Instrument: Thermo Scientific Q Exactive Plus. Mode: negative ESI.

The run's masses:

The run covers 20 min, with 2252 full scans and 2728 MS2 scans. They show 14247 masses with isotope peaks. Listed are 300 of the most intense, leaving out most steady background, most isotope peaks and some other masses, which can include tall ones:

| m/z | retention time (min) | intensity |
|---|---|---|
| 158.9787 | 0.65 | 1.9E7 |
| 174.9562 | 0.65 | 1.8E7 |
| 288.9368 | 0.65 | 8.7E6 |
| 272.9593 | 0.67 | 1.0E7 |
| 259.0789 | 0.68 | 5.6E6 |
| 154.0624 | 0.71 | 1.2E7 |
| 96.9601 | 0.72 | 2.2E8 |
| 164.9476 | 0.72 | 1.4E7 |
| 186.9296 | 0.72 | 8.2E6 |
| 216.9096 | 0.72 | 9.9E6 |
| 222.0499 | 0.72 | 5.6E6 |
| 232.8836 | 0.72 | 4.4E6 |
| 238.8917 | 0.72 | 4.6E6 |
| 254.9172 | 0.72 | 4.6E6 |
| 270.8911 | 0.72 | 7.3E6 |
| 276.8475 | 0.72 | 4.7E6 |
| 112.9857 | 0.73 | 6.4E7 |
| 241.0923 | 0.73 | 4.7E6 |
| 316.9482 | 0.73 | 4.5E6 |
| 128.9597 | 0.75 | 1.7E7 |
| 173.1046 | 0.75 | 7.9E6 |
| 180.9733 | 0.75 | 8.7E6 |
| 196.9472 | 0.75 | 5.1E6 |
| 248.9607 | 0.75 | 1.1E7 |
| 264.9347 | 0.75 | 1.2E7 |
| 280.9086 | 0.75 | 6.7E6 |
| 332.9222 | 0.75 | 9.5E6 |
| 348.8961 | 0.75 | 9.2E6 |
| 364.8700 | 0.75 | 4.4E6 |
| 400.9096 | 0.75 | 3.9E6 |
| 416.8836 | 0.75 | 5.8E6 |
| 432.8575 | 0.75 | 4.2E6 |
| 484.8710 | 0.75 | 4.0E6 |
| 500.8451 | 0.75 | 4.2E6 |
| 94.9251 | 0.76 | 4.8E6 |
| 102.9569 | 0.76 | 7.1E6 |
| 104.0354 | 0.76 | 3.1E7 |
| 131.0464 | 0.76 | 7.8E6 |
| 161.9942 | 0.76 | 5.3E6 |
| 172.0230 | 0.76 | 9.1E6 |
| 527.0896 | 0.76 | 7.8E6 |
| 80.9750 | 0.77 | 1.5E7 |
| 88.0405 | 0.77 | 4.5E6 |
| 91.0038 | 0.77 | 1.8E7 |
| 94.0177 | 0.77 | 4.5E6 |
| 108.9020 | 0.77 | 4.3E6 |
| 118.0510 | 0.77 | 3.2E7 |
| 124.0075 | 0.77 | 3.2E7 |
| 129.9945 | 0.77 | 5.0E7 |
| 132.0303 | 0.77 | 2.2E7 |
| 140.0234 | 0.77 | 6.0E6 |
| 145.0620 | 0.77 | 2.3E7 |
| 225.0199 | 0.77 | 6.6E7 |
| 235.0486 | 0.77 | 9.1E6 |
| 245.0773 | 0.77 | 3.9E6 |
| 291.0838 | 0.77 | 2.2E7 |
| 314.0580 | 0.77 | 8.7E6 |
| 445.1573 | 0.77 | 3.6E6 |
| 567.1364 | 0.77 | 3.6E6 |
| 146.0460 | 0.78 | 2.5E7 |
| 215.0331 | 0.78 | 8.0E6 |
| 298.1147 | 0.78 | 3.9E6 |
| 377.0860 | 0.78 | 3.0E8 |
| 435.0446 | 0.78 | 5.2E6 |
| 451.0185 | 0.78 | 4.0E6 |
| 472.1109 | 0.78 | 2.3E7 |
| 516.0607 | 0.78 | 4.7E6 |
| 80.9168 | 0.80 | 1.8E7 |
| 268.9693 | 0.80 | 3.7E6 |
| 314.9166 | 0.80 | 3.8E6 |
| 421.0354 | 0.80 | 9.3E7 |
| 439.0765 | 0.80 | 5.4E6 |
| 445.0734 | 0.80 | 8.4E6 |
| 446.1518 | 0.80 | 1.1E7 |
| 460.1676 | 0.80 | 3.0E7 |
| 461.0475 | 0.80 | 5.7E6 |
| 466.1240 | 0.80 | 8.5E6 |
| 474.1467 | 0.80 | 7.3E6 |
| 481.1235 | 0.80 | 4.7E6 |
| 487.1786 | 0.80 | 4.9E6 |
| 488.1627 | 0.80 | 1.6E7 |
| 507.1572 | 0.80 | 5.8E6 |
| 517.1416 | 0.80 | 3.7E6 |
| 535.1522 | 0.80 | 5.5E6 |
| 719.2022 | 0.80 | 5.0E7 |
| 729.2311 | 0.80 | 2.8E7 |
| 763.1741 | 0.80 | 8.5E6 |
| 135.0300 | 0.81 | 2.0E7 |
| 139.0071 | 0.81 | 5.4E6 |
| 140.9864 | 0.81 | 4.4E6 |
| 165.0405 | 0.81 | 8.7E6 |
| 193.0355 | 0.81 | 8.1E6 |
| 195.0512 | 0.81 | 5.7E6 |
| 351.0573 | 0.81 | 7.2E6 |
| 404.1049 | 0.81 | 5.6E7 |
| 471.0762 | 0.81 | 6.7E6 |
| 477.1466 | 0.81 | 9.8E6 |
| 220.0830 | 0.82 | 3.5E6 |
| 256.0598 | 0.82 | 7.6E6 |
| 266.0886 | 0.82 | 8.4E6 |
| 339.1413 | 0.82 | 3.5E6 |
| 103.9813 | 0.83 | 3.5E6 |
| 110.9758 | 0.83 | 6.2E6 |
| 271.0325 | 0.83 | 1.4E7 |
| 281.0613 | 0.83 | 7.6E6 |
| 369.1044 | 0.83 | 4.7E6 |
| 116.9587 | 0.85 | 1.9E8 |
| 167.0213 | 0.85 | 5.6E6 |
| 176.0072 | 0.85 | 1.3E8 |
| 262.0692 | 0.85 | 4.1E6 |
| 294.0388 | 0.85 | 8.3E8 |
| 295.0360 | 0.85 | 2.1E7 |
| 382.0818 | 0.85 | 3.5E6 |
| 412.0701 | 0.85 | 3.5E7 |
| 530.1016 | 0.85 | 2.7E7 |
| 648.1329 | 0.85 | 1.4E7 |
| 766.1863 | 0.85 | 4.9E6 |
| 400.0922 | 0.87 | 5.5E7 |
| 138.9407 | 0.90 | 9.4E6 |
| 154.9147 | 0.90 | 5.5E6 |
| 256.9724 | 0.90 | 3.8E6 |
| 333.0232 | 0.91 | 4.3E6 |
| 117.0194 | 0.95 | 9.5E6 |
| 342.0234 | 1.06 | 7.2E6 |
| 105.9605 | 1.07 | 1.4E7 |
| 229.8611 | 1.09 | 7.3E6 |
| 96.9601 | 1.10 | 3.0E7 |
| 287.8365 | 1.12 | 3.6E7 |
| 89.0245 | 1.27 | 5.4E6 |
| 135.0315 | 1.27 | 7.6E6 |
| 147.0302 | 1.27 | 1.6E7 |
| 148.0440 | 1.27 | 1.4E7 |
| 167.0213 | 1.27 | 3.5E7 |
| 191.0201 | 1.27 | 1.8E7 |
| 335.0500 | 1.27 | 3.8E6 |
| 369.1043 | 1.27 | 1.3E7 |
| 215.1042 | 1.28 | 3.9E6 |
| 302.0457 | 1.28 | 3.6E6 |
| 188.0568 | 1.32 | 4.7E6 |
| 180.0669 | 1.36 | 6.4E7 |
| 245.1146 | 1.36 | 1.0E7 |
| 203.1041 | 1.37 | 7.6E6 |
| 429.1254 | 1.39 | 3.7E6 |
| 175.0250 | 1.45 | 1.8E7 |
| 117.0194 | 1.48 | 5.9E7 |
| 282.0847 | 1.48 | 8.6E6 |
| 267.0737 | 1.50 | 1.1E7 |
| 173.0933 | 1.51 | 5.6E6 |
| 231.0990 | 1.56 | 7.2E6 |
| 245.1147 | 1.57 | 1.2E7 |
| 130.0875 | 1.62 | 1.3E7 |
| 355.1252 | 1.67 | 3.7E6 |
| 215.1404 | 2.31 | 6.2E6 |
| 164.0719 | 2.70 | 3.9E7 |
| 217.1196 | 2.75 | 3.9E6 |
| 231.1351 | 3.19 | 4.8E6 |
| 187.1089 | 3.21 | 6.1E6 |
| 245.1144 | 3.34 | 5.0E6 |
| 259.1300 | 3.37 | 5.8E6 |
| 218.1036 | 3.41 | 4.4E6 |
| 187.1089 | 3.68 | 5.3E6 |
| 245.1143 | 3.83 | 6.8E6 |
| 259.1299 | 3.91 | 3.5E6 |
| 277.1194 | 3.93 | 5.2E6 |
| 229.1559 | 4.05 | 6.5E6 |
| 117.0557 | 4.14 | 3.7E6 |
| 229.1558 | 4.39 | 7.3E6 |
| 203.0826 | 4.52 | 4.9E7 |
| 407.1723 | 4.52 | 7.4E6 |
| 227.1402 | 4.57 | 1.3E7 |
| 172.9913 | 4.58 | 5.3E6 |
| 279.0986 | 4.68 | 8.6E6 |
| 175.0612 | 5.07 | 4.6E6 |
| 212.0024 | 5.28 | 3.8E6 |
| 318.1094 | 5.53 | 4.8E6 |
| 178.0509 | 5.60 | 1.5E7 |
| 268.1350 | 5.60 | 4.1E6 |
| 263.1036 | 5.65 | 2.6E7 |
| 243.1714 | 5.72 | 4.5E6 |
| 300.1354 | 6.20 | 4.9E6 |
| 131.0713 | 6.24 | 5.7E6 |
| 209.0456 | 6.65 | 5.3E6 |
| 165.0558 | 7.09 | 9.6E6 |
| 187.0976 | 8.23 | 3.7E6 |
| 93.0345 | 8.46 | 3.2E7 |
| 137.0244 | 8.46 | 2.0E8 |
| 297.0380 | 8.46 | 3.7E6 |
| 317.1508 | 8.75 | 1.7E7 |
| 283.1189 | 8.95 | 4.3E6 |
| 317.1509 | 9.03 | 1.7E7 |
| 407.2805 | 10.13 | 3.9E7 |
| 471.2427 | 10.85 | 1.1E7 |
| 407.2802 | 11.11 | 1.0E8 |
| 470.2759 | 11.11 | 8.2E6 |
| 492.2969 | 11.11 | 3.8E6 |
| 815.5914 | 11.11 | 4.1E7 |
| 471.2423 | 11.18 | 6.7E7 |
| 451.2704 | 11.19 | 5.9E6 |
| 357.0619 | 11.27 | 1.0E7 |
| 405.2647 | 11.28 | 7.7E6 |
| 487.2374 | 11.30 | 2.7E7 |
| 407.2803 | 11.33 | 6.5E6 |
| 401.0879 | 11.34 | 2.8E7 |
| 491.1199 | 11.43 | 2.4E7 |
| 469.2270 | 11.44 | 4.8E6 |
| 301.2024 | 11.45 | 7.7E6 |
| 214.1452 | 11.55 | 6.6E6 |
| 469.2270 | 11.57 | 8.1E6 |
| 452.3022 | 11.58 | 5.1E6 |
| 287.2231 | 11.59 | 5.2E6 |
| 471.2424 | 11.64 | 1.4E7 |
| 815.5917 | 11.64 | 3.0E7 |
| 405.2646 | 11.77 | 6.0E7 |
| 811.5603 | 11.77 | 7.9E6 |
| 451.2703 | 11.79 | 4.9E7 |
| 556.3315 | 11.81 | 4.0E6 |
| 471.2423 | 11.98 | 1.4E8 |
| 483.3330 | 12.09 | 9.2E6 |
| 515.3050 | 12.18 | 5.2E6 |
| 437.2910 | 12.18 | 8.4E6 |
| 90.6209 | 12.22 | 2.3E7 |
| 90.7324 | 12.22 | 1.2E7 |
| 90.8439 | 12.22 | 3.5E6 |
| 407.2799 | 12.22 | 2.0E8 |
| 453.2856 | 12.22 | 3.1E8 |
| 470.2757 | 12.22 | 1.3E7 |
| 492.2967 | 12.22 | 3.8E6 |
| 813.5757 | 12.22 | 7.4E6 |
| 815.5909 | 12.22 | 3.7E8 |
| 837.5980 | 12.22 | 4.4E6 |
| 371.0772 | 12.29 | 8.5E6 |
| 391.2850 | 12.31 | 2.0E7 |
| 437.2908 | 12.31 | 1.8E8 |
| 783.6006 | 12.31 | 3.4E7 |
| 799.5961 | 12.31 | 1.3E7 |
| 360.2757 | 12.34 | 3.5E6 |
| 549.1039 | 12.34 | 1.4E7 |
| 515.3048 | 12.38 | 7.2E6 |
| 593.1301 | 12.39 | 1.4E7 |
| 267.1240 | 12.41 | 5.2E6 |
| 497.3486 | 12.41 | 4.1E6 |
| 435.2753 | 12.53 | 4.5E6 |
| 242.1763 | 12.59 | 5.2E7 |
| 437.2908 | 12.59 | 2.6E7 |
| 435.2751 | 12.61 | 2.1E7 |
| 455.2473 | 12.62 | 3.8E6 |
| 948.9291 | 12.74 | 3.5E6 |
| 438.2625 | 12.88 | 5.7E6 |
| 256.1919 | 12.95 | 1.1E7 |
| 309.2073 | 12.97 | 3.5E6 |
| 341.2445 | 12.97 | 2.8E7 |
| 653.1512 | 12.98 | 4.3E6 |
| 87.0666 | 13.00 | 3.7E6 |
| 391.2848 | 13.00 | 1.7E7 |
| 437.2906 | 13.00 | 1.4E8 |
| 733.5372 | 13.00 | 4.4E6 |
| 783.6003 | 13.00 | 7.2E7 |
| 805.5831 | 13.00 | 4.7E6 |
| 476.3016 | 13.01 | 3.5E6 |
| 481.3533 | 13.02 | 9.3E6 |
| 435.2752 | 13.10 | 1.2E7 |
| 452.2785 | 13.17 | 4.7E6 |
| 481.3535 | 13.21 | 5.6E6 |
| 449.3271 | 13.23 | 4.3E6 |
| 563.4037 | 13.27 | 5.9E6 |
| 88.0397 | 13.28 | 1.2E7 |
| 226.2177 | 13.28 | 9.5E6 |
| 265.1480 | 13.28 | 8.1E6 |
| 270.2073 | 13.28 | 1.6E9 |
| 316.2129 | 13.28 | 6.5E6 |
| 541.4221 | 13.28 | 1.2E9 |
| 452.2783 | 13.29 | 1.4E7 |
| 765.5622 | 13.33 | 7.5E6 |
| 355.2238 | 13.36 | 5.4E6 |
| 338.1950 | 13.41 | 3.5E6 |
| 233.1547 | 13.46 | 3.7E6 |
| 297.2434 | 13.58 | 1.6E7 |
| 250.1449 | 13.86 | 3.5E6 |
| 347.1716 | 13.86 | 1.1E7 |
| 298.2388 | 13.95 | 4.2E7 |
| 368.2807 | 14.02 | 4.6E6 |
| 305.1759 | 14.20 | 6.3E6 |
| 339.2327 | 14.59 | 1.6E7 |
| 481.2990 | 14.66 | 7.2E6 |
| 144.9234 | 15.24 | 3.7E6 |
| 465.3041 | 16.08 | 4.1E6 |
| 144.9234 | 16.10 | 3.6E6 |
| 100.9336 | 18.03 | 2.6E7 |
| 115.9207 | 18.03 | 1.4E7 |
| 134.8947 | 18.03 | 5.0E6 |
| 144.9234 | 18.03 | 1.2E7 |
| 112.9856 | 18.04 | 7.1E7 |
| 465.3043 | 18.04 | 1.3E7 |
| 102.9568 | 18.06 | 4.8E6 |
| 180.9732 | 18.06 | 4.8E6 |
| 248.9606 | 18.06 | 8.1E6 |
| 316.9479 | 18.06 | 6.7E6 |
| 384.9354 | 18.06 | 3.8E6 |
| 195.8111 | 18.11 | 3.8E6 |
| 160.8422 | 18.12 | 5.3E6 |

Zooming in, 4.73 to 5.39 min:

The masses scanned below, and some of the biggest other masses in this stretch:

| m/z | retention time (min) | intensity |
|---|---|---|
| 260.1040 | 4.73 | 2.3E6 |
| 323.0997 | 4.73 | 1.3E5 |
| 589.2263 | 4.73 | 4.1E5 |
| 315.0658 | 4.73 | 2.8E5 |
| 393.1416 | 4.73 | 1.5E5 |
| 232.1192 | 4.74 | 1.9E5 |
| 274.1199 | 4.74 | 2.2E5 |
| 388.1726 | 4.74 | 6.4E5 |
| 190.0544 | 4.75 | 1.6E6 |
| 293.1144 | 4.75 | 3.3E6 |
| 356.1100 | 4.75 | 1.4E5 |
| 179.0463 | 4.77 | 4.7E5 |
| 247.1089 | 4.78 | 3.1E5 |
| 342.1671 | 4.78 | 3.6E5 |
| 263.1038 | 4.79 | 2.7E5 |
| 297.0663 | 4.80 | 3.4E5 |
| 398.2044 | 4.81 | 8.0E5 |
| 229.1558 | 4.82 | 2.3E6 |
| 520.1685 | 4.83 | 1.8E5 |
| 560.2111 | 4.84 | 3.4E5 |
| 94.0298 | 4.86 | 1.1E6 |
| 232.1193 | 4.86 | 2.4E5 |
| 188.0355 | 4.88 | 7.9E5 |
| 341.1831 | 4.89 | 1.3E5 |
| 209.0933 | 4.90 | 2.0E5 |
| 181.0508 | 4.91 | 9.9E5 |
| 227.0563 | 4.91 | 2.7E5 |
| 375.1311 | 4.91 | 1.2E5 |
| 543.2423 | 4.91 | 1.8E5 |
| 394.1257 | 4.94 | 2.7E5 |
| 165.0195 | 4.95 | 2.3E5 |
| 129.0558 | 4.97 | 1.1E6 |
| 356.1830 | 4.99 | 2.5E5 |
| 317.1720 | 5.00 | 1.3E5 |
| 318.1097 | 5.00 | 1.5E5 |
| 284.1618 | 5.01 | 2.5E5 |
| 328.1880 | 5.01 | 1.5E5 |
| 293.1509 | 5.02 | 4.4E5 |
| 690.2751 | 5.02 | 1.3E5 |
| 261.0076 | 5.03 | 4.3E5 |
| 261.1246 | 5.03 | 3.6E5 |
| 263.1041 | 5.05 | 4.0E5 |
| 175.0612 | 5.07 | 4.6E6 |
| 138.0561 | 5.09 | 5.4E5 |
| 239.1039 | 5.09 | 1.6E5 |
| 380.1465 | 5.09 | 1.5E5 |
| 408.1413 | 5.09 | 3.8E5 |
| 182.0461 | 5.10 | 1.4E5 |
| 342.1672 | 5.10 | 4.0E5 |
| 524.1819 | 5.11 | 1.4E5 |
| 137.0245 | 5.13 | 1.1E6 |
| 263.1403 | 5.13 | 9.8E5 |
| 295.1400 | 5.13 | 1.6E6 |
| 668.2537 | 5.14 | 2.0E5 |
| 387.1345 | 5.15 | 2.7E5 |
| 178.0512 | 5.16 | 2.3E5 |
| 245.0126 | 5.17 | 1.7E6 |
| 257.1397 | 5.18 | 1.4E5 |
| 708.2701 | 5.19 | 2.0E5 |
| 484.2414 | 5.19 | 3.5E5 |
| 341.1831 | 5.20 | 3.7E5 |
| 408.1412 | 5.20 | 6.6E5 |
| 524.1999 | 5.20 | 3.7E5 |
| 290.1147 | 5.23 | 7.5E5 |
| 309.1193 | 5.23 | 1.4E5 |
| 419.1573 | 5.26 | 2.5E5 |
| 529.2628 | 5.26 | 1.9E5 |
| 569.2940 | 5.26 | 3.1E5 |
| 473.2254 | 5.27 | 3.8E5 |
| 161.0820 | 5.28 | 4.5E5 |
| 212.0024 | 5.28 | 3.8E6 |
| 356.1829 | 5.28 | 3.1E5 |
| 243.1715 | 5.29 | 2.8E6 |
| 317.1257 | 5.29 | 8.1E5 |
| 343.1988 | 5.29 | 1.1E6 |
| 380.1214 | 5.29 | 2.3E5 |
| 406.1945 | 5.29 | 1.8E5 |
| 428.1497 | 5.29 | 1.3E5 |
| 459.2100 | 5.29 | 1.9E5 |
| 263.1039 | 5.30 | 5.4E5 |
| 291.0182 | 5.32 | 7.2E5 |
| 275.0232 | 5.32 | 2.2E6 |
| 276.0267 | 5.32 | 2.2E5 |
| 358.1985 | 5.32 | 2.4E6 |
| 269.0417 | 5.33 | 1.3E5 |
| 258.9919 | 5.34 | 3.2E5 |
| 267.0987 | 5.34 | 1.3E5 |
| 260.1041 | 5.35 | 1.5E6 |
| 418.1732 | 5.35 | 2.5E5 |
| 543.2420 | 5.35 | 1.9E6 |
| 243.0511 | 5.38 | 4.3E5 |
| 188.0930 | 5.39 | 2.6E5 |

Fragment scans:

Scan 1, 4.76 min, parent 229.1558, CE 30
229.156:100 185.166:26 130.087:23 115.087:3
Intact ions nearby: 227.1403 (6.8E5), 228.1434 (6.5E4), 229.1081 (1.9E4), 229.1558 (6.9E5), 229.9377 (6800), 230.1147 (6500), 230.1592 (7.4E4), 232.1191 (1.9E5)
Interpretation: Ion C11H21N2O3-, likely [M-H]- of C11H22N2O3; structure open. Confidence 1.00.
Fragment ions: 115.087: C5H11N2O- (C6H10O2 lost) | 130.087: C6H12NO2- (C5H9NO lost) | 185.166: C10H21N2O- (CO2 lost) | 229.156: precursor
Ranked candidates for C11H22N2O3 [M-H]-: Valylleucine, CC(C)CC(NC(=O)C(N)C(C)C)C(=O)O: 0.19 | ValylIsoleucine, CCC(C)C(NC(=O)C(N)C(C)C)C(=O)O: 0.10 | something else: 0.71

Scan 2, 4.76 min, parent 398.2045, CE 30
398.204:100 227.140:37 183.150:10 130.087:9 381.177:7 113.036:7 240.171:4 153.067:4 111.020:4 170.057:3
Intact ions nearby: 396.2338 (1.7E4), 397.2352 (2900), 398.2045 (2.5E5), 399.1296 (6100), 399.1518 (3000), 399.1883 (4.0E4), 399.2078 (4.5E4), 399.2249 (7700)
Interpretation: Ion formula probably C17H28N5O6-. Confidence 0.75.
Fragment ions: 111.020: C4H3N2O2- | 113.036: C4H5N2O2- | 130.087: C6H12NO2- | 153.067: C7H9N2O2- | 170.057: C6H8N3O3- | 183.150: C10H19N2O- | 227.140: C11H19N2O3- (C6H9N3O3 lost) | 240.171: C12H22N3O2- (C5H6N2O4 lost) | 381.177: C17H25N4O6- (NH3 lost) | 398.204: precursor

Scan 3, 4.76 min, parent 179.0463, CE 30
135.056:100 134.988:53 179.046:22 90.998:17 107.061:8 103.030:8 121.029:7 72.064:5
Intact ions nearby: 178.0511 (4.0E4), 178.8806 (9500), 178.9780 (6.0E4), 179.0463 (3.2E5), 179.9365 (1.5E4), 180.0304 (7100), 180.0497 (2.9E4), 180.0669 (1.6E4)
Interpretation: Ion C8H7N2O3-, likely [M-H]- of C8H8N2O3; structure open. Confidence 0.97.
Fragment ions: 107.061: C6H7N2- (C2O3 lost) | 121.029: C7H5O2- (CH2N2O lost) | 135.056: C7H7N2O- (CO2 lost) | 179.046: precursor

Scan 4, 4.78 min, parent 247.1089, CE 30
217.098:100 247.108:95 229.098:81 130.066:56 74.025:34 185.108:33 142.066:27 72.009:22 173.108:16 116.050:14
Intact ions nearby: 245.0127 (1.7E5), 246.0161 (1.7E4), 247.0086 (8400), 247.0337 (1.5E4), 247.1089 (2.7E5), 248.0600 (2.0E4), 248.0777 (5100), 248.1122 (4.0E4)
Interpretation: Ion C13H15N2O3-, likely [M-H]- of C13H16N2O3; structure open. Confidence 0.99.
Fragment ions: 72.009: C2H2NO2- (C11H13NO lost) | 74.025: C2H4NO2- (C11H11NO lost) | 116.050: C8H6N- (C5H9NO3 lost) | 130.066: C9H8N- (C4H7NO3 lost) | 142.066: C10H8N- (C3H7NO3 lost) | 173.108: C11H13N2- (C2H2O3 lost) | 185.108: C12H13N2- (CH2O3 lost) | 217.098: C12H13N2O2- (CH2O lost) | 229.098: C13H13N2O2- (H2O lost) | 247.108: precursor
Ranked candidates for C13H16N2O3 [M-H]-: 2-amino-3-[2-(2-hydroxyethyl)-1H-indol-3-yl]propanoic acid, NC(Cc1c(CCO)[nH]c2ccccc12)C(=O)O: 0.34 | NC(CC12OCCC1Nc1ccccc12)C(=O)O: 0.09 | NC(CC12CCOC1Nc1ccccc12)C(=O)O: 0.06 | NC(CC12COCC1Nc1ccccc12)C(=O)O: 0.04 | something else: 0.47

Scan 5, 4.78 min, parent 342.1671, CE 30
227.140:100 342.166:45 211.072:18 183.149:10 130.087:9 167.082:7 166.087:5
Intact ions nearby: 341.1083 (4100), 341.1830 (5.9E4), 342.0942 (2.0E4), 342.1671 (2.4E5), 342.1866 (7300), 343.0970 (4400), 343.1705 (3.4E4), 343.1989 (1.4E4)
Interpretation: Ion C15H24N3O6-, likely [M-H]- of C15H25N3O6; structure open. Confidence 0.98.
Fragment ions: 130.087: C6H12NO2- | 166.087: C9H12NO2- (C6H12N2O4 lost) | 167.082: C8H11N2O2- (C7H13NO4 lost) | 183.149: C10H19N2O- (C5H5NO5 lost) | 211.072: C9H11N2O4- (C6H13NO2 lost) | 227.140: C11H19N2O3- (C4H5NO3 lost) | 342.166: precursor
Ranked candidates for C15H25N3O6 [M-H]-: Asp-Pro-Ile, CCC(C)C(NC(=O)C1CCCN1C(=O)C(N)CC(=O)O)C(=O)O: 0.08 | Asp-Pro-Leu, CC(C)CC(NC(=O)C1CCCN1C(=O)C(N)CC(=O)O)C(=O)O: 0.07 | something else: 0.85

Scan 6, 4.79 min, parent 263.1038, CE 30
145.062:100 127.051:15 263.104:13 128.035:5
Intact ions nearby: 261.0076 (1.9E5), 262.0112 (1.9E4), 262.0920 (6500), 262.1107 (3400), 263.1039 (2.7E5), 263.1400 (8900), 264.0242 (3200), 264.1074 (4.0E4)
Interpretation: Phenylacetylglutamine, C13H16N2O4, [M-H]-, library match (level 2). SMILES c1(CC(=O)NC(CCC(N)=O)C(=O)O)ccccc1 Isomers are not excluded.
Fragment ions: 127.051: C5H7N2O2- (C8H8O2 lost) | 128.035: C5H6NO3- (piece *C(CCC(N)=O)C(=O)O) | 145.062: C5H9N2O3- (piece *NC(CCC(N)=O)C(=O)O) | 263.104: precursor

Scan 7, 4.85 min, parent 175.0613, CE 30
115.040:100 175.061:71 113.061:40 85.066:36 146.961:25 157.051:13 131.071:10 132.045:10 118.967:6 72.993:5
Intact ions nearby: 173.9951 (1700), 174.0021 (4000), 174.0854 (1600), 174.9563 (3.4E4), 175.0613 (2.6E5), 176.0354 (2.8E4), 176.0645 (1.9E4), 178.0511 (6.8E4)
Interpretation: C7H12O5, seen as [M-H]-. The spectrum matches 2-Isopropylmalic acid, CC(C)C(O)(CC(=O)O)C(=O)O (MSI level 2). Stereochemistry is not determined.
Fragment ions: 85.066: C5H9O- (C2H2O4 lost) | 113.061: C6H9O2- (CH2O3 lost) | 115.040: C5H7O3- (piece *C(O)(C(=O)O)C(C)C) | 131.071: C6H11O3- (CO2 lost) | 157.051: C7H9O4- (H2O lost) | 175.061: precursor

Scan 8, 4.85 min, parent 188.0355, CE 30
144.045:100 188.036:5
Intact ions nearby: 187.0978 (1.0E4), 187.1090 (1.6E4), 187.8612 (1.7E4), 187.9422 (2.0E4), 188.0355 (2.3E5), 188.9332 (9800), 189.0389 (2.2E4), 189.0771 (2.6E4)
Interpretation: Ion C10H6NO3-, likely [M-H]- of C10H7NO3; structure open. Confidence 0.99.
Fragment ions: 144.045: C9H6NO- (CO2 lost) | 188.036: precursor
Ranked candidates for C10H7NO3 [M-H]-: Kynurenic acid, O=C(O)c1cc(=O)c2ccccc2[nH]1: 0.36 | 4-oxo-1H-quinoline-3-carboxylic acid, O=C(O)c1cnc2ccccc2c1O: 0.04 | something else: 0.60

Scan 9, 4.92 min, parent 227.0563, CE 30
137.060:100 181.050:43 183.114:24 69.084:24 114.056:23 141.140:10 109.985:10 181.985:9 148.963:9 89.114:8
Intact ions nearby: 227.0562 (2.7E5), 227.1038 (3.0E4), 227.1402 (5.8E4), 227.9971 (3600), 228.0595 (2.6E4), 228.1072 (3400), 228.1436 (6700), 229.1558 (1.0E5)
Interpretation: Ion formula C10H11O6-; adduct and structure open. Confidence 1.00.
Fragment ions: 137.060: C8H9O2- (C2H2O4 lost) | 181.050: C9H9O4- (CH2O2 lost)

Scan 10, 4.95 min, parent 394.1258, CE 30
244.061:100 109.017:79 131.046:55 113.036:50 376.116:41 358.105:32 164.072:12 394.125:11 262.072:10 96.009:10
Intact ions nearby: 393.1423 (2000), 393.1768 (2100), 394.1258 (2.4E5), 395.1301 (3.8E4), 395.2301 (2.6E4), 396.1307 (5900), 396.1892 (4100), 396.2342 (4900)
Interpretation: Ion C17H20N3O8-, likely [M-H]- of C17H21N3O8; structure open. Confidence 0.79.
Fragment ions: 96.009: C4H2NO2- | 109.017: C5H3NO2-• | 113.036: C4H5N2O2- | 131.046: C4H7N2O3- | 164.072: C9H10NO2- | 244.061: C13H10NO4- (C4H10N2O4 lost) | 262.072: C13H12NO5- (C4H8N2O3 lost) | 358.105: C17H16N3O6- (2 H2O lost) | 376.116: C17H18N3O7- (H2O lost) | 394.125: precursor
Ranked candidates for C17H21N3O8 [M-H]-: Asp-Asp-Phe, NC(CC(=O)O)C(=O)NC(CC(=O)O)C(=O)NC(Cc1ccccc1)C(=O)O: 0.43 | NC(CC(=O)NC(CC(=O)O)C(=O)NC(Cc1ccccc1)C(=O)O)C(=O)O: 0.07 | Asp-Phe-Asp, NC(CC(=O)O)C(=O)NC(Cc1ccccc1)C(=O)NC(CC(=O)O)C(=O)O: 0.06 | Phe-Asp-Asp, NC(Cc1ccccc1)C(=O)NC(CC(=O)O)C(=O)NC(CC(=O)O)C(=O)O: 0.04 | something else: 0.40

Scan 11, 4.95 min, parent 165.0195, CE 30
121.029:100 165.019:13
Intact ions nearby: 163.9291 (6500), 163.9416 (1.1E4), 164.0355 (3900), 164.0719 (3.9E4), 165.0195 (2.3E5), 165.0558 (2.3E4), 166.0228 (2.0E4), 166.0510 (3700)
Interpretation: Ion C8H5O4-, likely [M-H]- of C8H6O4; structure open. Confidence 0.99.
Fragment ions: 121.029: C7H5O2- (CO2 lost) | 165.019: precursor
Ranked candidates for C8H6O4 [M-H]-: Terephthalic acid, O=C(O)c1ccc(C(=O)O)cc1: 0.48 | something else: 0.52

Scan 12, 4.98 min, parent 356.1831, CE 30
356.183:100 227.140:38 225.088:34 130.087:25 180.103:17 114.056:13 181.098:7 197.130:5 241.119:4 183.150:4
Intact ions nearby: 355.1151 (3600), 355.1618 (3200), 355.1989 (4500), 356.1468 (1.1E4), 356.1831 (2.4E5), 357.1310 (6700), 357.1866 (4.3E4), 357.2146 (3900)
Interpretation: Ion formula probably C16H26N3O6-. Confidence 0.84.
Fragment ions: 114.056: C5H8NO2- | 130.087: C6H12NO2- | 180.103: C10H14NO2- (C6H12N2O4 lost) | 181.098: C9H13N2O2- (C7H13NO4 lost) | 183.150: C10H19N2O- (C6H7NO5 lost) | 197.130: C10H17N2O2- (C6H9NO4 lost) | 225.088: C10H13N2O4- (C6H13NO2 lost) | 227.140: C11H19N2O3- (C5H7NO3 lost) | 241.119: C11H17N2O4- (C5H9NO2 lost) | 356.183: precursor

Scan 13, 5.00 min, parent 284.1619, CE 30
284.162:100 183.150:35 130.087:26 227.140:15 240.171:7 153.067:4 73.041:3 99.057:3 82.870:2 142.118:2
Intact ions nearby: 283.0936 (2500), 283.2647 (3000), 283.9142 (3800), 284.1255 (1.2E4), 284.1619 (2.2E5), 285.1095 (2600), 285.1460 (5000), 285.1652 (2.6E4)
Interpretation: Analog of diprotin A (CCC(C)C(N)C(=O)N1CCCC1C(=O)NC(C(=O)O)C(C)CC); mass difference -56.0626, -C4H8. Formula C13H23N3O4, [M-H]-.
Fragment ions: 73.041: C2H5N2O- | 99.057: C4H7N2O- (C9H15NO3 lost) | 130.087: C6H12NO2- (C7H10N2O2 lost) | 153.067: C7H9N2O2- (C6H13NO2 lost) | 183.150: C10H19N2O- (C3H3NO3 lost) | 227.140: C11H19N2O3- (C2H3NO lost) | 240.171: C12H22N3O2- (CO2 lost) | 284.162: precursor

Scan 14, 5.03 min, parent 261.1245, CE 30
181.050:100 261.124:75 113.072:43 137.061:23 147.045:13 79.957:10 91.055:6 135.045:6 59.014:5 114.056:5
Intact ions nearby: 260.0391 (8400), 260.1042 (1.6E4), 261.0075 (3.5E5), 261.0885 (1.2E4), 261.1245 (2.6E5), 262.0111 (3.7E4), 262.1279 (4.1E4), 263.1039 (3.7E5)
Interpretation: Ion formula probably C14H17N2O3-. The call may need more than this one scan. The spectrum may be mixed.

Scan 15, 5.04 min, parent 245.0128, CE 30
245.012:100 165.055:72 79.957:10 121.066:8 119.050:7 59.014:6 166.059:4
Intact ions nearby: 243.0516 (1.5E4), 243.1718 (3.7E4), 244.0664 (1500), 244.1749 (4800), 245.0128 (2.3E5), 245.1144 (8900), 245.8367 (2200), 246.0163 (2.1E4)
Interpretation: Ion C9H9O6S-, likely [M-H]- of C9H10O6S; structure open. Confidence 0.99.
Fragment ions: 59.014: C2H3O2- (C7H6O4S lost) | 119.050: C8H7O- (CH2O5S lost) | 121.066: C8H9O- (CO5S lost) | 165.055: C9H9O3- (SO3 lost) | 245.012: precursor
Ranked candidates for C9H10O6S [M-H]-: 2-[4-(sulfooxy)phenyl]propanoic acid, CC(C(=O)O)c1ccc(OS(=O)(=O)O)cc1: 0.13 | 3-[4-(sulfooxy)phenyl]propanoic acid, O=C(O)CCc1ccc(OS(=O)(=O)O)cc1: 0.12 | 3-(3-Hydroxyphenyl)propionic acid sulfate, O=C(O)CCc1cccc(OS(=O)(=O)O)c1: 0.11 | something else: 0.64

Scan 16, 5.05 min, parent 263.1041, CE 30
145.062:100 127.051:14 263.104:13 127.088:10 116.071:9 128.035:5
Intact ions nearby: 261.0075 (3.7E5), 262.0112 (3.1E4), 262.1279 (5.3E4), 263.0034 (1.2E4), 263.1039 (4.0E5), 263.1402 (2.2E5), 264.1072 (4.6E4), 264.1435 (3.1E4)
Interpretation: C13H16N2O4, seen as [M-H]-. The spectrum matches Phenylacetylglutamine, NC(=O)CCC(NC(=O)Cc1ccccc1)C(=O)O (MSI level 2).
Fragment ions: 127.051: C5H7N2O2- (C8H8O2 lost) | 128.035: C5H6NO3- (piece *C(CCC(N)=O)C(=O)O) | 145.062: C5H9N2O3- (piece *NC(CCC(N)=O)C(=O)O) | 263.104: precursor

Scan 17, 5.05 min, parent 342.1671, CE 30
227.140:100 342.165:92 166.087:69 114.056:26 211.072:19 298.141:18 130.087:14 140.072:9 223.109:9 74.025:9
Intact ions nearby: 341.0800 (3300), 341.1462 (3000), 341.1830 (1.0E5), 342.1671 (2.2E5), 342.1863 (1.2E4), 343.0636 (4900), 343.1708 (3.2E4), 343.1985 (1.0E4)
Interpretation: Ion formula probably C15H24N3O6-. Confidence 0.64.
Fragment ions: 74.025: C2H4NO2- | 114.056: C5H8NO2- | 130.087: C6H12NO2- | 140.072: C7H10NO2- | 166.087: C9H12NO2- (C6H12N2O4 lost) | 211.072: C9H11N2O4- (C6H13NO2 lost) | 223.109: C11H15N2O3- (C4H9NO3 lost) | 227.140: C11H19N2O3- (C4H5NO3 lost) | 298.141: C13H20N3O5- (C2H4O lost) | 342.165: precursor
Ranked candidates for C15H25N3O6 [M-H]-: Asp-Leu-Pro, CC(C)CC(NC(=O)C(N)CC(=O)O)C(=O)N1CCCC1C(=O)O: 0.16 | Asp-Pro-Ile, CCC(C)C(NC(=O)C1CCCN1C(=O)C(N)CC(=O)O)C(=O)O: 0.09 | Asp-Ile-Pro, CCC(C)C(NC(=O)C(N)CC(=O)O)C(=O)N1CCCC1C(=O)O: 0.06 | Asp-Pro-Leu, CC(C)CC(NC(=O)C1CCCN1C(=O)C(N)CC(=O)O)C(=O)O: 0.06 | something else: 0.63

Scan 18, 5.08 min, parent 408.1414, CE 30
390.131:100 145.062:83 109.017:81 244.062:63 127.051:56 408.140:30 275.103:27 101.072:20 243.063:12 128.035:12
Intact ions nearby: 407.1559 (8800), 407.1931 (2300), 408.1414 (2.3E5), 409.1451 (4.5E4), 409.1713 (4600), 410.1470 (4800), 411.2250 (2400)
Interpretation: Ion C18H22N3O8-, likely [M-H]- of C18H23N3O8; structure open. Confidence 0.83.
Fragment ions: 101.072: C4H9N2O- | 109.017: C5H3NO2-• | 127.051: C5H7N2O2- | 128.035: C5H6NO3- | 145.062: C5H9N2O3- | 244.062: C13H10NO4- (C5H12N2O4 lost) | 275.103: C14H15N2O4- (C4H7NO4 lost) | 390.131: C18H20N3O7- (H2O lost) | 408.140: precursor
Ranked candidates for C18H23N3O8 [M-H]-: Glu-Asp-Phe, NC(CCC(=O)O)C(=O)NC(CC(=O)O)C(=O)NC(Cc1ccccc1)C(=O)O: 0.21 | Asp-Glu-Phe, NC(CC(=O)O)C(=O)NC(CCC(=O)O)C(=O)NC(Cc1ccccc1)C(=O)O: 0.07 | something else: 0.72

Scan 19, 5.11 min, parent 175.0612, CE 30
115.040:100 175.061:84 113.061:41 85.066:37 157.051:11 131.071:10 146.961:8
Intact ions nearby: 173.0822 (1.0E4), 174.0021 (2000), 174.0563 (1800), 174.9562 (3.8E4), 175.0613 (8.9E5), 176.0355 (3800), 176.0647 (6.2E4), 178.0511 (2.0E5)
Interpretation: C7H12O5, seen as [M-H]-. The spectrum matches 2-Isopropylmalic acid, CC(C)C(O)(CC(=O)O)C(=O)O (MSI level 2).
Fragment ions: 85.066: C5H9O- (C2H2O4 lost) | 113.061: C6H9O2- (CH2O3 lost) | 115.040: C5H7O3- (piece *C(O)(C(=O)O)C(C)C) | 131.071: C6H11O3- (CO2 lost) | 157.051: C7H9O4- (H2O lost) | 175.061: precursor

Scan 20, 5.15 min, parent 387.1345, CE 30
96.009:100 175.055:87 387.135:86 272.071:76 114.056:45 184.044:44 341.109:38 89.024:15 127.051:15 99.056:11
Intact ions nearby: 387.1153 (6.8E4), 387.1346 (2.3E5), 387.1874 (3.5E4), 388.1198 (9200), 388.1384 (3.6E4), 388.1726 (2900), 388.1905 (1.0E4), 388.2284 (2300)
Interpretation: Ion C15H23N4O6S-, likely [M-H]- of C15H24N4O6S; structure open. Confidence 0.77.
Fragment ions: 89.024: C3H5O3- | 96.009: C4H2NO2- | 99.056: C4H7N2O- | 114.056: C5H8NO2- | 127.051: C5H7N2O2- | 184.044: C8H10NO2S- | 272.071: C10H14N3O4S- (C5H9NO2 lost) | 387.135: precursor
Ranked candidates for C15H24N4O6S [M-H]-: CSCCC(NC=O)C(=O)NC(CC(N)=O)C(=O)N1CCCC1C(=O)O (in silico): 0.19 | something else: 0.81

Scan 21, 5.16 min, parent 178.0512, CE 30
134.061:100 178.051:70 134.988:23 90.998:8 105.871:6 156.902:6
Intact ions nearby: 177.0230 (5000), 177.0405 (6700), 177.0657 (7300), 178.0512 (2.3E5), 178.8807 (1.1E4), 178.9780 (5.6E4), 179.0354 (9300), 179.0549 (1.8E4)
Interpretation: Ion C9H8NO3-, likely [M-H]- of C9H9NO3; structure open. Confidence 0.98.
Fragment ions: 134.061: C8H8NO- (CO2 lost) | 178.051: precursor
Ranked candidates for C9H9NO3 [M-H]-: 4-Acetamidobenzoic acid, CC(=O)Nc1ccc(C(=O)O)cc1: 0.16 | Hippuric acid, O=C(O)CNC(=O)c1ccccc1: 0.08 | something else: 0.76

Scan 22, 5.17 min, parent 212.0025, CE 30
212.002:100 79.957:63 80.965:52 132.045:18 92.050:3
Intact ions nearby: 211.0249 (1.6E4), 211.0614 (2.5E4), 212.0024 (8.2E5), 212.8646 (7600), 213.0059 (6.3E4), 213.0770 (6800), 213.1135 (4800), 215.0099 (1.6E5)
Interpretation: Putatively Indoxyl sulfate (C8H7NO4S, [M-H]-): O=S(=O)(O)Oc1c[nH]c2ccccc12 No standard was run, so an isomer is possible.
Fragment ions: 80.965: HO3S- (C8H5NO lost) | 92.050: C6H6N- (C2O4S lost) | 132.045: C8H6NO- (piece *Oc1c[nH]c2ccccc12) | 212.002: precursor

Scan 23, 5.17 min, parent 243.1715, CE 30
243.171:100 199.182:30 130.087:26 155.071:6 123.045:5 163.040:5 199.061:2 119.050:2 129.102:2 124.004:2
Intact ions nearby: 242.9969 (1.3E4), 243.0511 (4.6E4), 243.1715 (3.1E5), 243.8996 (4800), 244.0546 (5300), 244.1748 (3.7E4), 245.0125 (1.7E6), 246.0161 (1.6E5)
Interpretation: Ion C12H23N2O3-, likely [M-H]- of C12H24N2O3; structure open. Confidence 0.99. Likely class: Carboxylic acids and derivatives.
Fragment ions: 119.050: C8H7O- | 123.045: C7H7O2- | 129.102: C6H13N2O- (C6H10O2 lost) | 130.087: C6H12NO2- (C6H11NO lost) | 155.071: C8H11O3- (C4H12N2 lost) | 199.182: C11H23N2O- (CO2 lost) | 243.171: precursor

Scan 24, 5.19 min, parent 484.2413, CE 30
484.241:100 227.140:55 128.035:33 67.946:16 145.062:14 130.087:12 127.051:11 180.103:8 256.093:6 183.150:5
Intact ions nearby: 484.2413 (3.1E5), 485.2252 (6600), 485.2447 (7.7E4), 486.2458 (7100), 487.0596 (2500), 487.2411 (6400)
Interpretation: Ion formula probably C21H34N5O8-. Confidence 0.60.
Fragment ions: 127.051: C5H7N2O2- | 128.035: C5H6NO3- | 130.087: C6H12NO2- | 145.062: C5H9N2O3- | 180.103: C10H14NO2- | 183.150: C10H19N2O- | 227.140: C11H19N2O3- | 256.093: C10H14N3O5- | 484.241: precursor

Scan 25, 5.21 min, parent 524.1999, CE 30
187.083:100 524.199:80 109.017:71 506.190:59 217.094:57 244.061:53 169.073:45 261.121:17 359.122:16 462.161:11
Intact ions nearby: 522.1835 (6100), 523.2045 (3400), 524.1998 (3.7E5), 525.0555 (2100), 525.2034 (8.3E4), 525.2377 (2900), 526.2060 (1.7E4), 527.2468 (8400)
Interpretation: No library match. Formula: undetermined. Neutral losses: H2O to 506.190.

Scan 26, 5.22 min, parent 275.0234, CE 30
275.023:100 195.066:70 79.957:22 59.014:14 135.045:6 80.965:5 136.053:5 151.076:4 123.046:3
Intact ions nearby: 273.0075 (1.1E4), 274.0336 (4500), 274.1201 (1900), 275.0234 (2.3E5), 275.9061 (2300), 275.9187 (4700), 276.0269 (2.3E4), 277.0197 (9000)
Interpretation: [M-H]- of Dihydro-ferulic acid sulfate (C10H12O7S); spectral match. c1cc(OS(=O)(=O)O)c(OC)cc1CCC(=O)O.
Fragment ions: 59.014: C2H3O2- acetate or sugar cross-ring ion | 80.965: HO3S- (C10H10O4 lost) | 123.046: C7H7O2- (C3H4O5S lost) | 135.045: C8H7O2- (C2H4O5S lost) | 151.076: C9H11O2- (CO5S lost) | 195.066: C10H11O4- (piece *Oc1ccc(CCC(=O)O)cc1OC) | 275.023: precursor

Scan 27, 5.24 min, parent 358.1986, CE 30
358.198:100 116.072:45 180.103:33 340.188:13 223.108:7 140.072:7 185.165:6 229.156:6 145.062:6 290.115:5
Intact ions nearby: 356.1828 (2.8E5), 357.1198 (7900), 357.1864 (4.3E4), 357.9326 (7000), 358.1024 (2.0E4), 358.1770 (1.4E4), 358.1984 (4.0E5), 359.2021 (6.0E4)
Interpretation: Ion C16H28N3O6-, likely [M-H]- of C16H29N3O6; structure open. Confidence 0.97.
Fragment ions: 116.072: C5H10NO2- | 140.072: C7H10NO2- | 145.062: C5H9N2O3- | 180.103: C10H14NO2- (C6H14N2O4 lost) | 185.165: C10H21N2O- (C6H7NO5 lost) | 223.108: C11H15N2O3- (C5H13NO3 lost) | 229.156: C11H21N2O3- (C5H7NO3 lost) | 340.188: C16H26N3O5- (H2O lost) | 358.198: precursor
Ranked candidates for C16H29N3O6 [M-H]-: Glu-Leu-Val, CC(C)CC(NC(=O)C(N)CCC(=O)O)C(=O)NC(C(=O)O)C(C)C: 0.18 | Glu-Ile-Val, CCC(C)C(NC(=O)C(N)CCC(=O)O)C(=O)NC(C(=O)O)C(C)C: 0.10 | something else: 0.72

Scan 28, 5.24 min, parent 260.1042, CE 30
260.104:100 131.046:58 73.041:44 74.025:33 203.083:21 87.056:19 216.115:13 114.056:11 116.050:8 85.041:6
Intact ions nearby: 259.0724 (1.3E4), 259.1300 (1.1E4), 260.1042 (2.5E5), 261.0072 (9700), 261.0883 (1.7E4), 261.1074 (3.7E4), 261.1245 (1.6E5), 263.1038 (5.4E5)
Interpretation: Ion formula C13H14N3O3-; adduct and structure open. Confidence 1.00. Likely class: Carboxylic acids and derivatives.
Fragment ions: 73.041: C2H5N2O- (C11H9NO2 lost) | 74.025: C2H4NO2- (C11H10N2O lost) | 85.041: C3H5N2O- (C10H9NO2 lost) | 87.056: C3H7N2O- (C10H7NO2 lost) | 114.056: C5H8NO2- (C8H6N2O lost) | 116.050: C8H6N- (C5H8N2O3 lost) | 131.046: C4H7N2O3- (C9H7N lost) | 203.083: C11H11N2O2- (C2H3NO lost) | 216.115: C12H14N3O- (CO2 lost) | 260.104: precursor

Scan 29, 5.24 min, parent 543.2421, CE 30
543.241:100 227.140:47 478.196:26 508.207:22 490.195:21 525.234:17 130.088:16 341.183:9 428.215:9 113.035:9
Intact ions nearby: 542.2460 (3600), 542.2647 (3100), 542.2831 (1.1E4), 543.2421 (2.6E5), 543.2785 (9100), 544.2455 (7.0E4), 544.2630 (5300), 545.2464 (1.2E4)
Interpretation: Ion formula probably C22H35N6O10-. Confidence 0.51.
Fragment ions: 113.035: C4H5N2O2- | 130.088: C6H12NO2- | 227.140: C11H19N2O3- | 341.183: C15H25N4O5- | 428.215: C18H30N5O7- (C4H5NO3 lost) | 478.196: C21H28N5O8- | 490.195: C22H28N5O8- (2 H2O + NH3 lost) | 543.241: precursor
Ranked candidates for C22H36N6O10 [M-H]-: CCC(C)C(NC(=O)C1CCCN1C(=O)C(CO)NC(=O)CNC(=O)CNC(=O)C(N)CC(=O)O)C(=O)O (in silico): 0.14 | something else: 0.86

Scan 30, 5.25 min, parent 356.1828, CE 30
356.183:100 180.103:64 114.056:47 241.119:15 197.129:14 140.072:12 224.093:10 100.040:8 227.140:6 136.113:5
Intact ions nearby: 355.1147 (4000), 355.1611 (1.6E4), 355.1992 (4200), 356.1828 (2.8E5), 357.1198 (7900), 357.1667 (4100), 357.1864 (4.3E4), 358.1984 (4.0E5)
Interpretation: Ion formula C16H26N3O6-; adduct and structure open. Confidence 1.00.
Fragment ions: 100.040: C4H6NO2- | 114.056: C5H8NO2- | 136.113: C9H14N- | 140.072: C7H10NO2- | 180.103: C10H14NO2- (C6H12N2O4 lost) | 197.129: C10H17N2O2- (C6H9NO4 lost) | 224.093: C11H14NO4- (C5H12N2O2 lost) | 227.140: C11H19N2O3- (C5H7NO3 lost) | 241.119: C11H17N2O4- (C5H9NO2 lost) | 356.183: precursor

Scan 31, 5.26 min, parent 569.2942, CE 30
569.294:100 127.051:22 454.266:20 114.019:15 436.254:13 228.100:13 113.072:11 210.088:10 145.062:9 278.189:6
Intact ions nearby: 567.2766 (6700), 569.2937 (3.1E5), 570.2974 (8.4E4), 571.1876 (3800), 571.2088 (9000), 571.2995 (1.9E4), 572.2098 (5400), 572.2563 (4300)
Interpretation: Tentatively CCC(C)C(NC(=O)C(N)CCC(=O)O)C(=O)NC(C(=O)N1CCCC1C(=O)NC(CC(N)=O)C(=O)O)C(C)C or a related isomer (C25H42N6O9, [M-H]-). Confidence 0.51.
Fragment ions: 113.072: C5H9N2O- | 114.019: C4H4NO3- | 127.051: C5H7N2O2- | 145.062: C5H9N2O3- | 210.088: C9H12N3O3- | 228.100: C11H16O5-• | 278.189: C17H26O3-• | 436.254: C20H38NO9- (C5H3N5 lost) | 454.266: C21H36N5O6- (C4H5NO3 lost) | 569.294: precursor

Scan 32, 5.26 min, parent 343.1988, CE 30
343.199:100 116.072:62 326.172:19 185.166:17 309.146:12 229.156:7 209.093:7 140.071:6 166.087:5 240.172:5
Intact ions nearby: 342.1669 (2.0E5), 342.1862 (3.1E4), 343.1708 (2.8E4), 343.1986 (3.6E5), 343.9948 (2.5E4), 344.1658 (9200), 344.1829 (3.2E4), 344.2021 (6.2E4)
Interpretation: Ion C15H27N4O5-, likely [M-H]- of C15H28N4O5; structure open. Confidence 0.98.
Fragment ions: 116.072: C5H10NO2- | 140.071: C7H10NO2- | 166.087: C9H12NO2- (C6H15N3O3 lost) | 185.166: C10H21N2O- (C5H6N2O4 lost) | 209.093: C10H13N2O3- (C5H14N2O2 lost) | 229.156: C11H21N2O3- (C4H6N2O2 lost) | 240.172: C12H22N3O2- (C3H5NO3 lost) | 326.172: C15H24N3O5- (NH3 lost) | 343.199: precursor

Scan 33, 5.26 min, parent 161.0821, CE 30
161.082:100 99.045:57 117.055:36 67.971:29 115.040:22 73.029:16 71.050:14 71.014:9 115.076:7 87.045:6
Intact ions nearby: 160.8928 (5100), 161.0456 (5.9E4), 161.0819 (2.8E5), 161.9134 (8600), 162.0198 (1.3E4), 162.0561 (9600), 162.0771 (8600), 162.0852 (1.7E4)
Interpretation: Ion formula C7H13O4-; adduct and structure open. Confidence 1.00.
Fragment ions: 71.014: C3H3O2- (C4H10O2 lost) | 71.050: C4H7O- (C3H6O3 lost) | 73.029: C3H5O2- (C4H8O2 lost) | 87.045: C4H7O2- (C3H6O2 lost) | 99.045: C5H7O2- (C2H6O2 lost) | 115.040: C5H7O3- (C2H6O lost) | 115.076: C6H11O2- (CH2O2 lost) | 117.055: C5H9O3- (C2H4O lost) | 161.082: precursor

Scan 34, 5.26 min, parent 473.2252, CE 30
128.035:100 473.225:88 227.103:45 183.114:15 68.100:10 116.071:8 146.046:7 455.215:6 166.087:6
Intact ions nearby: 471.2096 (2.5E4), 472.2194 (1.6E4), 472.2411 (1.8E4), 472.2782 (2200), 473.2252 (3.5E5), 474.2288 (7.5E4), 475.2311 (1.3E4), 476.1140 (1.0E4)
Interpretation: Ion formula probably C20H33N4O9-. Confidence 0.51.
Fragment ions: 116.071: C5H10NO2- | 128.035: C5H6NO3- | 146.046: C5H8NO4- | 166.087: C9H12NO2- | 183.114: C9H15N2O2- | 227.103: C10H15N2O4- | 455.215: C20H31N4O8- (H2O lost) | 473.225: precursor

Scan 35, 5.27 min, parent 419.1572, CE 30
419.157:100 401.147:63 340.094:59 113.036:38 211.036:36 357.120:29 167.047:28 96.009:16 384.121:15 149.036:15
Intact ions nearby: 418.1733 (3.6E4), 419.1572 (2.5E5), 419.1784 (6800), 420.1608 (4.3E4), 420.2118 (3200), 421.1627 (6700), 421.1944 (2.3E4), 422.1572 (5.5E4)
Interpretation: Ion formula probably C19H23N4O7-. Confidence 0.83.
Fragment ions: 96.009: C4H2NO2- | 113.036: C4H5N2O2- | 149.036: C7H5N2O2- | 167.047: C7H7N2O3- | 211.036: C8H7N2O5- | 340.094: C17H14N3O5- | 357.120: C17H17N4O5- (C2H6O2 lost) | 384.121: C19H18N3O6- (H2O + NH3 lost) | 401.147: C19H21N4O6- (H2O lost) | 419.157: precursor
Ranked candidates for C19H24N4O7 [M-H]-: CC(O)C(NC(=O)C(Cc1c[nH]c2ccccc12)NC(=O)C(N)CC(=O)O)C(=O)O: 0.31 | NC(CCC(=O)O)C(=O)NC(Cc1c[nH]c2ccccc12)C(=O)NC(CO)C(=O)O: 0.03 | CC(O)C(NC(=O)C(N)CC(=O)O)C(=O)NC(Cc1c[nH]c2ccccc12)C(=O)O: 0.03 | something else: 0.63

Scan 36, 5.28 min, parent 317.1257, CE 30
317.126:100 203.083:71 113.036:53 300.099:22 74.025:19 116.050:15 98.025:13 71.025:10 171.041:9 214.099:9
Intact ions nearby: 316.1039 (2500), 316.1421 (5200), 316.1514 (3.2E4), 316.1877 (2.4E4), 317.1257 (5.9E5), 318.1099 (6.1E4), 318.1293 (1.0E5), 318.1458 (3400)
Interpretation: Ion formula C15H17N4O4-; adduct and structure open. Confidence 1.00.
Fragment ions: 71.025: C2H3N2O- | 74.025: C2H4NO2- | 98.025: C4H4NO2- | 113.036: C4H5N2O2- | 116.050: C8H6N- | 171.041: C6H7N2O4- (C9H10N2 lost) | 203.083: C11H11N2O2- (C4H6N2O2 lost) | 214.099: C12H12N3O- (C3H5NO3 lost) | 300.099: C15H14N3O4- (NH3 lost) | 317.126: precursor

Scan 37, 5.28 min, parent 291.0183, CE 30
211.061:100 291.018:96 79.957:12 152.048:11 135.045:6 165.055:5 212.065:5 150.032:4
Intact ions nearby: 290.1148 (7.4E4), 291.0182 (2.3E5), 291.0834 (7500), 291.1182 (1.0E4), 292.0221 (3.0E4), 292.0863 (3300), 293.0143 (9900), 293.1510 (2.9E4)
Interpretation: Ion formula C10H11O8S-; adduct and structure open. Confidence 1.00.
Fragment ions: 135.045: C8H7O2- (C2H4O6S lost) | 152.048: C8H8O3-• | 165.055: C9H9O3- (CH2O5S lost) | 211.061: C10H11O5- (SO3 lost) | 291.018: precursor

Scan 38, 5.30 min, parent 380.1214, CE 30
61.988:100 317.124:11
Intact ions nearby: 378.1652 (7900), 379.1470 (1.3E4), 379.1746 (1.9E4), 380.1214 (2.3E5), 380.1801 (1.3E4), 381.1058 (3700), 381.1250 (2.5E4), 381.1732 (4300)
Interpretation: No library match. Candidate ion formulas, none certain: C14H22NO11-, score 0.11.

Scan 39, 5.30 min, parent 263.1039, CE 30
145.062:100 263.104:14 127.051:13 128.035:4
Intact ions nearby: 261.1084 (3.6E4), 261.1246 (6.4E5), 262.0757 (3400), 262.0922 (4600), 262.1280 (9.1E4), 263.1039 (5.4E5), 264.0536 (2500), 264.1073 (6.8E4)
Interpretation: Putatively Phenylacetylglutamine (C13H16N2O4, [M-H]-): NC(=O)CCC(NC(=O)Cc1ccccc1)C(=O)O Regioisomers cannot be ruled out by MS2.
Fragment ions: 127.051: C5H7N2O2- (C8H8O2 lost) | 128.035: C5H6NO3- (piece *C(CCC(N)=O)C(=O)O) | 145.062: C5H9N2O3- (piece *NC(CCC(N)=O)C(=O)O) | 263.104: precursor

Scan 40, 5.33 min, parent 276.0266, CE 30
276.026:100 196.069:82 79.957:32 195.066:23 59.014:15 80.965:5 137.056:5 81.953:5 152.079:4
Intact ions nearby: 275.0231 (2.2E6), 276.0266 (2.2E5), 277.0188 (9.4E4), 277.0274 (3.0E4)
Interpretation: Ion formula C10H11O7S-; adduct and structure open. The selected precursor is its M+1 isotope peak.

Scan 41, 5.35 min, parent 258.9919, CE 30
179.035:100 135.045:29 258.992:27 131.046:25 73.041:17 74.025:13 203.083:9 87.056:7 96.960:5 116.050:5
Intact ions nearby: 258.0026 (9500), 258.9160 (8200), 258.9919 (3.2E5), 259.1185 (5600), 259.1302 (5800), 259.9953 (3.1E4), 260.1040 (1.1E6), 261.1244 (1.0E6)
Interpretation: Ion C9H7O7S-, likely [M-H]- of C9H8O7S; structure open. This scan alone may not settle the call. Confidence 0.93.
Fragment ions: 96.960: HO4S- (C9H6O3 lost) | 135.045: C8H7O2- (CO5S lost) | 179.035: C9H7O4- (SO3 lost) | 258.992: precursor
Ranked candidates for C9H8O7S [M-H]-: caffeic acid 3-sulfate, O=C(O)C=Cc1ccc(O)c(OS(=O)(=O)O)c1: 0.16 | Caffeic acid 4-O-sulfate, O=C(O)C=Cc1ccc(OS(=O)(=O)O)c(O)c1: 0.16 | something else: 0.68

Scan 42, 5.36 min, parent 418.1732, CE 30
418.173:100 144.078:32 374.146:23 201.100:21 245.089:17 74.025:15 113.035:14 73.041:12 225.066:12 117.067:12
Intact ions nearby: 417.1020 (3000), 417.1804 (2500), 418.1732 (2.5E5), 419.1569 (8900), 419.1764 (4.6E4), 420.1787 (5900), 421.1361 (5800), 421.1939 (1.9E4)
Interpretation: Ion formula probably C19H24N5O6-. Confidence 0.80.
Fragment ions: 73.041: C2H5N2O- | 74.025: C2H4NO2- | 113.035: C4H5N2O2- | 117.067: C4H9N2O2- | 144.078: C5H10N3O2- | 201.100: C7H13N4O3- | 225.066: C13H9N2O2- (C6H15N3O4 lost) | 245.089: C8H13N4O5- (C11H11NO lost) | 374.146: C17H20N5O5- (C2H4O lost) | 418.173: precursor

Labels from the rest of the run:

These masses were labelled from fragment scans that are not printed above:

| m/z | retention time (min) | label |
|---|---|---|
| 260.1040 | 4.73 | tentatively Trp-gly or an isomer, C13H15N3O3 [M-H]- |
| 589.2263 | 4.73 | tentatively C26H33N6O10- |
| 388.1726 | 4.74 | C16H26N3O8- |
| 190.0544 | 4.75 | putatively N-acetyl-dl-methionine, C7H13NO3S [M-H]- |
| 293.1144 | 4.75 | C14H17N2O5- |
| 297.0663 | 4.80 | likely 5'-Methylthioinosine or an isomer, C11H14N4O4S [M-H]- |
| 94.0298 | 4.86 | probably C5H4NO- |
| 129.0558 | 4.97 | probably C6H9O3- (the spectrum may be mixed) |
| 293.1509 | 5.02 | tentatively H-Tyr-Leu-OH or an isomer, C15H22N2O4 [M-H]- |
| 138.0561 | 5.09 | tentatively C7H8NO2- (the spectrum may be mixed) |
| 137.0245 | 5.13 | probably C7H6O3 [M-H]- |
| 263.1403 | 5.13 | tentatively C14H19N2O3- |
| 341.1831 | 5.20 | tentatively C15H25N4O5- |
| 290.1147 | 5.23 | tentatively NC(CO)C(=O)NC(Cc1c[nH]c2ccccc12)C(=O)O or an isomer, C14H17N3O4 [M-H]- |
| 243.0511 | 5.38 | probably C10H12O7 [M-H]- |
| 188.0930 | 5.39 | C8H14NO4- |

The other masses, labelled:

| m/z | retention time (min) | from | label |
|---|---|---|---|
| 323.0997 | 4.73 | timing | probably [M+NO3]- of the molecule that gives 260.1040 (tentatively Trp-gly or an isomer) |
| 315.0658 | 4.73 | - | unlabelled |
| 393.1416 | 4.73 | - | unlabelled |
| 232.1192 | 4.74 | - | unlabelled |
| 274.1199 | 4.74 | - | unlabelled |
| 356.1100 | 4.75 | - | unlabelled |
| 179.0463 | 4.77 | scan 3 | probably C8H8N2O3 [M-H]- |
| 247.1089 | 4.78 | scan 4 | probably C13H16N2O3 [M-H]- |
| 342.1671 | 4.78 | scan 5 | probably C15H25N3O6 [M-H]- |
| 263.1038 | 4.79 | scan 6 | putatively Phenylacetylglutamine, C13H16N2O4 [M-H]- |
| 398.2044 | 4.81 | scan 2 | tentatively C17H28N5O6- |
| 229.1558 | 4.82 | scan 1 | probably C11H22N2O3 [M-H]- |
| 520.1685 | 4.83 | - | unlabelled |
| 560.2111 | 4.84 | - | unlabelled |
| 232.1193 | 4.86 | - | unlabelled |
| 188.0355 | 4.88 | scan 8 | probably C10H7NO3 [M-H]- |
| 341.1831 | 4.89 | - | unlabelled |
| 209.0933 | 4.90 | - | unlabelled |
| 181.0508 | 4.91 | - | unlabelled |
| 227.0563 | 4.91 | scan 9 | C10H11O6- |
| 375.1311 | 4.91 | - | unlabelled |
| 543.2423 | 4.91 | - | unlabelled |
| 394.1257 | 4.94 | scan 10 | probably C17H21N3O8 [M-H]- |
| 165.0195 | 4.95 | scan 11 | probably C8H6O4 [M-H]- |
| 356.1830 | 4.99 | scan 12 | tentatively C16H26N3O6- |
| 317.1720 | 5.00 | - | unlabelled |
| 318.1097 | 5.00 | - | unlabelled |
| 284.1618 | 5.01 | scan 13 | probably C13H23N3O4 [M-H]- |
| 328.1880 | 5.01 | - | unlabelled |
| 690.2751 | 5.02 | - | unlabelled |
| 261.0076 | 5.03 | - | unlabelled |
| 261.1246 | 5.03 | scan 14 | tentatively C14H17N2O3- (the spectrum may be mixed) |
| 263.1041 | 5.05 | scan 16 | putatively Phenylacetylglutamine, C13H16N2O4 [M-H]- |
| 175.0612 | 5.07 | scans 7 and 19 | putatively 2-Isopropylmalic acid, C7H12O5 [M-H]- |
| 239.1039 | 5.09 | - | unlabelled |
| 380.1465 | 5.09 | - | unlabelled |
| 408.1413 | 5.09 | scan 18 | probably C18H23N3O8 [M-H]- |
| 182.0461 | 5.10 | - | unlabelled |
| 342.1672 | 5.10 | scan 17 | tentatively C15H24N3O6- |
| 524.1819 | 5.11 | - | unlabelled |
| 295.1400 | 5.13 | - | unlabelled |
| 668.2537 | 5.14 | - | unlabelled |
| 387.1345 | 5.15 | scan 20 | probably C15H24N4O6S [M-H]- |
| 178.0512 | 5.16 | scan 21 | probably C9H9NO3 [M-H]- |
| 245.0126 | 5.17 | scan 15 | probably C9H10O6S [M-H]- |
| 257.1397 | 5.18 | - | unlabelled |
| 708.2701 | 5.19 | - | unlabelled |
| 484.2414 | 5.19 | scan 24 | tentatively C21H34N5O8- |
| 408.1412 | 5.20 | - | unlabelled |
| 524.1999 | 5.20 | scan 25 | unlabelled |
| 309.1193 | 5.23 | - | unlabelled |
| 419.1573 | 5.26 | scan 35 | tentatively C19H23N4O7- |
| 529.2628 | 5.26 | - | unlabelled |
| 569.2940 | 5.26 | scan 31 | tentatively CCC(C)C(NC(=O)C(N)CCC(=O)O)C(=O)NC(C(=O)N1CCCC1C(=O)NC(CC(N)=O)C(=O)O)C(C)C or an isomer, C25H42N6O9 [M-H]- |
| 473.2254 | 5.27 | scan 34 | tentatively C20H33N4O9- |
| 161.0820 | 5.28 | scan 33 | C7H13O4- |
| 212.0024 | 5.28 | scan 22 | putatively Indoxyl sulfate, C8H7NO4S [M-H]- |
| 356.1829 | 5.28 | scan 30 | C16H26N3O6- |
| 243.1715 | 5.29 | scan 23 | probably C12H24N2O3 [M-H]- |
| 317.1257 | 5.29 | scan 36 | C15H17N4O4- |
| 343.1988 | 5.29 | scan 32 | probably C15H28N4O5 [M-H]- |
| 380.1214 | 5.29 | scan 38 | unlabelled |
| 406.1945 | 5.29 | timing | probably [M+NO3]- of the molecule that gives 343.1988 (C15H28N4O5) |
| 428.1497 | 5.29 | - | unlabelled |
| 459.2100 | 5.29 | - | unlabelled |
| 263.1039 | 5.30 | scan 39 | putatively Phenylacetylglutamine, C13H16N2O4 [M-H]- |
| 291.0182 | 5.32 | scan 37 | C10H11O8S- |
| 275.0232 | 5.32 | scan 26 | putatively Dihydro-ferulic acid sulfate, C10H12O7S [M-H]- |
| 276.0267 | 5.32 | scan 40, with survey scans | probably an isotope peak of 275.0232 |
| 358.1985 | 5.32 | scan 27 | probably C16H29N3O6 [M-H]- |
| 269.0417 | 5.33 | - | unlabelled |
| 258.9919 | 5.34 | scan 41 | probably C9H8O7S [M-H]- |
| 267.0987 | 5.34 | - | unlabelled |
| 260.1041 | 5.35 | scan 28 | C13H14N3O3- |
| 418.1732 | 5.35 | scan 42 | tentatively C19H24N5O6- |
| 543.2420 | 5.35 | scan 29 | tentatively C22H35N6O10- |

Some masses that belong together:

- At 4.73 min, 2 masses probably come from one molecule, tentatively Trp-gly or an isomer (C13H15N3O3): 260.1040 [M-H]- and 323.0997 [M+NO3]-.
- At 5.29 min, 2 masses probably come from one molecule, C15H28N4O5: 343.1988 [M-H]- and 406.1945 [M+NO3]-.